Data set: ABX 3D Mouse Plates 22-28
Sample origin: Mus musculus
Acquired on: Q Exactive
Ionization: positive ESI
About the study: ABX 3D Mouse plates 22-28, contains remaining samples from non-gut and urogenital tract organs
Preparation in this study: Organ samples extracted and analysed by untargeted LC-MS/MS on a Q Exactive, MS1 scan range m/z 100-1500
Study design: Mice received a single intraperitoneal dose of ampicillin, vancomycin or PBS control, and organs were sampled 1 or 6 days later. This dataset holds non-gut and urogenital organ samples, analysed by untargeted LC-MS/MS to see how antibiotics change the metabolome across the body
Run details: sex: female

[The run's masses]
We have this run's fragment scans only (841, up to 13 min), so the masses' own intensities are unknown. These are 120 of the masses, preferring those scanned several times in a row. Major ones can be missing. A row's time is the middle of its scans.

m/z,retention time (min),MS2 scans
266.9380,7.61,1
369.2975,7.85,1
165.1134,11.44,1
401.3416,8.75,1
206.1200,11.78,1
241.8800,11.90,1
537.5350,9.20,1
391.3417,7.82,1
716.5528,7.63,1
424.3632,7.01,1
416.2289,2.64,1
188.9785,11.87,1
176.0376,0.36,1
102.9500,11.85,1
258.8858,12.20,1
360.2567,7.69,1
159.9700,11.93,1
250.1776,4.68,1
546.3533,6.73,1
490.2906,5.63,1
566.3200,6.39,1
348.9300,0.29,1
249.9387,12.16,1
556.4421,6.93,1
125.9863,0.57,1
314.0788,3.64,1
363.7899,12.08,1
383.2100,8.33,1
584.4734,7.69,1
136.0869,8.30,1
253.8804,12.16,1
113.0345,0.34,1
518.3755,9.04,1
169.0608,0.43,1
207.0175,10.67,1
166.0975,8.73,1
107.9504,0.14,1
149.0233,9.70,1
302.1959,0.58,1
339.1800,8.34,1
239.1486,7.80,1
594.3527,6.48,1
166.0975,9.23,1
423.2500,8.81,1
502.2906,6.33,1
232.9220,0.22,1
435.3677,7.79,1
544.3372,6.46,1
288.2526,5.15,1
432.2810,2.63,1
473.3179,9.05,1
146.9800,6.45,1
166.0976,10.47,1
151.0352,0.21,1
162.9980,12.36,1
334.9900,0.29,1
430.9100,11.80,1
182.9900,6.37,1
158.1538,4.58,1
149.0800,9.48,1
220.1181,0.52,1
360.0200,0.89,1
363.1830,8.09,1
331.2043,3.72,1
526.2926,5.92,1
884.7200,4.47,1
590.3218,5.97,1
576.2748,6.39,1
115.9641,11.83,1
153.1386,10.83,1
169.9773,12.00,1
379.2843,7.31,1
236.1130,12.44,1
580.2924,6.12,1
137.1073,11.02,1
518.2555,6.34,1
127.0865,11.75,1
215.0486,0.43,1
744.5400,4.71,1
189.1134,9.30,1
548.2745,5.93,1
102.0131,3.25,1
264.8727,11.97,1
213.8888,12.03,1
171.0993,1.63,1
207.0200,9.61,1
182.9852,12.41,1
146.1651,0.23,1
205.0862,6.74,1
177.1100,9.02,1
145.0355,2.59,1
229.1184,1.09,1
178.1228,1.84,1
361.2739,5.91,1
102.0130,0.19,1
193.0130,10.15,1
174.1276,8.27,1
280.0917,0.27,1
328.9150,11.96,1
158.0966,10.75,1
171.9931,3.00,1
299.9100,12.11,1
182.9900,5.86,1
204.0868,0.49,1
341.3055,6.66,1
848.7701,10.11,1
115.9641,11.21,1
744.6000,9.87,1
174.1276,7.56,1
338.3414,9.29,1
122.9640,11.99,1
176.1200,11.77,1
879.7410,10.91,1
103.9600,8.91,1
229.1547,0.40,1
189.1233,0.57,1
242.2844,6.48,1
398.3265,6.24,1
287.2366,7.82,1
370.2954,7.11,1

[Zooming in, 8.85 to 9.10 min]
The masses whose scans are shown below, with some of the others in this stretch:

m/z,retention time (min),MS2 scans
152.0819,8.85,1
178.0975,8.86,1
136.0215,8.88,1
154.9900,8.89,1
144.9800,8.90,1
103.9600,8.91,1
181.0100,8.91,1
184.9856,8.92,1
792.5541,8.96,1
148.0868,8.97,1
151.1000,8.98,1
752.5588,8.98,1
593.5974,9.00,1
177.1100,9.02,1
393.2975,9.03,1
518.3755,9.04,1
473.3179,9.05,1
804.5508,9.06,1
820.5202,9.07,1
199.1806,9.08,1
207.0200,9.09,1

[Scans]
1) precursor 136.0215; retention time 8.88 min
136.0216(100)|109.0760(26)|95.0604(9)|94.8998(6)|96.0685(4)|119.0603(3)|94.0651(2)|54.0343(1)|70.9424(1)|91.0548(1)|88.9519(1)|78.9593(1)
Unassigned.

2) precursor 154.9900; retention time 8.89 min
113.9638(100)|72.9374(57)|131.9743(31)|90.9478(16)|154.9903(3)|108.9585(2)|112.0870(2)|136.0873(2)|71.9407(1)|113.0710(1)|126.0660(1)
Reads as inorganic or metal-containing ion. Confidence 0.80.

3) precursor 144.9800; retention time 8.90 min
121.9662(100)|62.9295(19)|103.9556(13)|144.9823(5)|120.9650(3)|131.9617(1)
Reads as inorganic or metal-containing ion. A better scan would help confirm this. Confidence 0.78.

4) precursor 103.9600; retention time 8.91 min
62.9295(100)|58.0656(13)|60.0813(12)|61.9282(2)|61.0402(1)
Reads as inorganic or metal-containing ion. A better scan would help confirm this. Confidence 0.78.

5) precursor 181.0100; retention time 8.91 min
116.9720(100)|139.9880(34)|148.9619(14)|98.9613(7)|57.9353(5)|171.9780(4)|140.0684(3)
Reads as inorganic or metal-containing ion. Confidence 0.80.

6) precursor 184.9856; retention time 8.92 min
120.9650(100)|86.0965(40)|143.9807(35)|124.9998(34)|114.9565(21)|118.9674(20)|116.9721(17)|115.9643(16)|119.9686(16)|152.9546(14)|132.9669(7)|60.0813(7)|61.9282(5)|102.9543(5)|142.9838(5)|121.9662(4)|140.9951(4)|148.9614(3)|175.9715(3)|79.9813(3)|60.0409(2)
Reads as inorganic or metal-containing ion. Confidence 0.80.

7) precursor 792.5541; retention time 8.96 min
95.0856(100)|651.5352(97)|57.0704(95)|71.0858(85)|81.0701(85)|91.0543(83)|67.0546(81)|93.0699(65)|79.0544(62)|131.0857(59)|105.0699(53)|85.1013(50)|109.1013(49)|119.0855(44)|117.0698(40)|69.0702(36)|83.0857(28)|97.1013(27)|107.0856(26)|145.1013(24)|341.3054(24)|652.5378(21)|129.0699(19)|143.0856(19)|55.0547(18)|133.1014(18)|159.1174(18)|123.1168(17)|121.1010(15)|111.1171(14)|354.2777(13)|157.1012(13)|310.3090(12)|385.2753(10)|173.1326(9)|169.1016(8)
phosphatidylethanolamine; PE 40:6; C45H78NO8P; [M+H]+. Sum composition; the individual chains are not resolved.
Peaks:
  55.0547 C4H7+
  57.0704 C4H9+
  67.0546 C5H7+
  69.0702 C5H9+
  71.0858 C5H11+
  79.0544 C6H7+
  81.0701 C6H9+
  83.0857 C6H11+
  85.1013 C6H13+
  91.0543 C7H7+
  93.0699 C7H9+
  95.0856 C7H11+
  97.1013 C7H13+
  105.0699 C8H9+
  107.0856 C8H11+
  109.1013 C8H13+
  111.1171 C8H15+
  117.0698 C9H9+
  119.0855 C9H11+
  121.1010 C9H13+
  123.1168 C9H15+
  129.0699 C10H9+
  131.0857 C10H11+
  133.1014 C10H13+
  143.0856 C11H11+
  145.1013 C11H13+
  157.1012 C12H13+
  159.1174 C12H15+
  169.1016 C13H13+
  173.1326 C13H17+
  341.3054 C21H41O3+
  354.2777 C17H41NO4P+
  651.5352 C43H71O4+ loss of C2H8NO4P

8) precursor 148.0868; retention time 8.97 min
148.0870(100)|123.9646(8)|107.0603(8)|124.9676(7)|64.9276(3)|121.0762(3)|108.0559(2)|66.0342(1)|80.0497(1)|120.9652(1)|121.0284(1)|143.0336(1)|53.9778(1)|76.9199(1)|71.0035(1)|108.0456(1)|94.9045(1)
The ion is C8H10N3+.

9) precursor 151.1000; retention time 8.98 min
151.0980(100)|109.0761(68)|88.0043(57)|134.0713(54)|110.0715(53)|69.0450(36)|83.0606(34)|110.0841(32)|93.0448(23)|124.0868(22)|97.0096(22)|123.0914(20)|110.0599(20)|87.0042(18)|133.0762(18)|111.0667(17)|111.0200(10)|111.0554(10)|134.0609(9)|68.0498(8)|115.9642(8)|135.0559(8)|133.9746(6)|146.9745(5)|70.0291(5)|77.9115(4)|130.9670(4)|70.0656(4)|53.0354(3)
The ion is C7H11N4+. Confidence 0.92.
Peaks:
  68.0498 C4H6N+ loss of C3H5N3
  69.0450 C3H5N2+ loss of C4H6N2
  70.0656 C4H8N+ loss of C3H3N3
  83.0606 C4H7N2+ loss of C3H4N2
  93.0448 C5H5N2+ loss of C2H6N2
  109.0761 C6H9N2+ loss of CH2N2
  110.0715 C5H8N3+ loss of C2H3N
  111.0667 C4H7N4+ loss of C3H4
  124.0868 C6H10N3+ loss of HCN
  134.0713 C7H8N3+ loss of NH3
  151.0980 C7H11N4+ precursor

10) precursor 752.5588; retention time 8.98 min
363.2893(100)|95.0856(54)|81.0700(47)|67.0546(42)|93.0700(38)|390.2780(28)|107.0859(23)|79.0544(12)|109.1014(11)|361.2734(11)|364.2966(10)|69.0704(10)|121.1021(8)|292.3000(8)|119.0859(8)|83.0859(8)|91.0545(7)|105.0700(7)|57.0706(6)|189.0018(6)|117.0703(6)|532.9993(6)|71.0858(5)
The ion is C43H79NO7P+. Confidence 0.99.
Peaks:
  57.0706 C4H9+
  67.0546 C5H7+
  69.0704 C5H9+
  71.0858 C5H11+
  79.0544 C6H7+
  81.0700 C6H9+
  83.0859 C6H11+
  91.0545 C7H7+
  93.0700 C7H9+
  95.0856 C7H11+
  105.0700 C8H9+
  107.0859 C8H11+
  109.1014 C8H13+
  117.0703 C9H9+
  119.0859 C9H11+
  121.1021 C9H13+
  292.3000 C20H38N+
  361.2734 C23H37O3+
  363.2893 C23H39O3+
  364.2966 C19H43NO3P+
  390.2780 C20H41NO4P+

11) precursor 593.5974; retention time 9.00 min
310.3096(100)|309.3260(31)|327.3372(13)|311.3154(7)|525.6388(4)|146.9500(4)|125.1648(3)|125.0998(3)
[M+H]+ of C38H76N2O2; probably CCCCCCCCCCCCCCCCCC(=O)NCCNC(=O)CCCCCCCCCCCCCCCCC or a near isomer. Confidence 0.75.
Peaks:
  309.3260 C20H41N2+
  310.3096 C20H40NO+
  327.3372 C20H43N2O+

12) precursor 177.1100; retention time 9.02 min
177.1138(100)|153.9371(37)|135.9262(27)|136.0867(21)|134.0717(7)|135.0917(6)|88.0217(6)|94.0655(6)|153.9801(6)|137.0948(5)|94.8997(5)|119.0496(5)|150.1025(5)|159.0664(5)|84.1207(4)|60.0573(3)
Fragments with one fitting formula: 94.0655 C6H8N+.

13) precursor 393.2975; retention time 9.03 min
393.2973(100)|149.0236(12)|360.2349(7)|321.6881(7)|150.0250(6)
Tentative composition C22H42NaO4+.

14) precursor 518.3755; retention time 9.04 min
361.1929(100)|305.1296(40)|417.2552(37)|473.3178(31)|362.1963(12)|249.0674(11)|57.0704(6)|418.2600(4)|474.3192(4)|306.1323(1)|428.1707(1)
Mass differences fit C2H7N to 473.3178. Fragments with one fitting formula: 57.0704 C4H9+. Formula candidates: C31H53NO3P+ 0.25.

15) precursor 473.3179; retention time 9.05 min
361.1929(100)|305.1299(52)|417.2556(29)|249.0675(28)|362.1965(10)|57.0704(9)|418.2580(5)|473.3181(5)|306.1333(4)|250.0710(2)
C29H46O3P+; most likely C29H45O3P as [M+H]+. No structure assigned. Confidence 0.94.
Structure candidates for C29H45O3P [M+H]+, most likely first:
  CC(C)(C)c1ccc(OP(C)(=O)Oc2ccc(C(C)(C)C)cc2C(C)(C)C)c(C(C)(C)C)c1: 0.25
  bis(2,4-ditert-butylphenyl) methyl phosphite, COP(Oc1ccc(C(C)(C)C)cc1C(C)(C)C)Oc1ccc(C(C)(C)C)cc1C(C)(C)C: 0.14
  Cc1cc(C(C)(C)C)c(OP(O)Oc2ccc(C(C)(C)C)cc2C(C)(C)C)c(C(C)(C)C)c1: 0.11
  something else: 0.50
Peaks:
  57.0704 C4H9+
  249.0675 C13H14O3P+
  305.1299 C17H22O3P+ loss of C12H24
  361.1929 C21H30O3P+ loss of C8H16
  417.2556 C25H38O3P+ loss of C4H8
  473.3181 C29H46O3P+ precursor

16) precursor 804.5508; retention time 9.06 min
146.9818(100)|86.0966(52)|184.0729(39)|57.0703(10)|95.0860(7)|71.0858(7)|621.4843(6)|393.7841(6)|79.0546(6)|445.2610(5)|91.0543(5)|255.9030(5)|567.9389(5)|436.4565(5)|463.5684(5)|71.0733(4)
C44H80NNaO8P+; most likely C44H80NO8P as [M+Na]+. No structure assigned. Confidence 0.74.
Peaks:
  57.0703 C4H9+
  71.0858 C5H11+
  79.0546 C6H7+
  86.0966 C5H12N+
  91.0543 C7H7+
  95.0860 C7H11+
  146.9818 C2H5NaO4P+

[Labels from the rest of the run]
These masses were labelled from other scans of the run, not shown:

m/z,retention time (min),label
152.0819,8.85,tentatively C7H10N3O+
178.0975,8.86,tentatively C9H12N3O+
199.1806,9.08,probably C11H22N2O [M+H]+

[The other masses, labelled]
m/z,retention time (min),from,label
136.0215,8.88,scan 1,no label
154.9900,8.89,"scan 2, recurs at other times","probably an inorganic or metal-containing ion (perhaps background, or a peak's tail)"
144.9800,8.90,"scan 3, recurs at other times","probably an inorganic or metal-containing ion (perhaps background, or a peak's tail)"
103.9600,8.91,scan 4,probably an inorganic or metal-containing ion
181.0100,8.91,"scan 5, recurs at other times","probably an inorganic or metal-containing ion (perhaps background, or a peak's tail)"
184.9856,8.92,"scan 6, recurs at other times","probably an inorganic or metal-containing ion (perhaps background, or a peak's tail)"
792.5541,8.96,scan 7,"PE 40:6, C45H78NO8P [M+H]+"
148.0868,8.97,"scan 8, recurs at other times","probably C8H10N3+ (perhaps background, or a peak's tail)"
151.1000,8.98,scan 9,C7H11N4+
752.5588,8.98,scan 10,C43H79NO7P+
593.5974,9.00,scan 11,"likely CCCCCCCCCCCCCCCCCC(=O)NCCNC(=O)CCCCCCCCCCCCCCCCC or an isomer, C38H76N2O2 [M+H]+, usually a lab contaminant"
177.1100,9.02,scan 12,no label
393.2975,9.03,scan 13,tentatively C22H42NaO4+
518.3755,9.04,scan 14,no label
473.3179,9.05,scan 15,probably C29H45O3P [M+H]+
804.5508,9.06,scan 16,probably C44H80NO8P [M+Na]+
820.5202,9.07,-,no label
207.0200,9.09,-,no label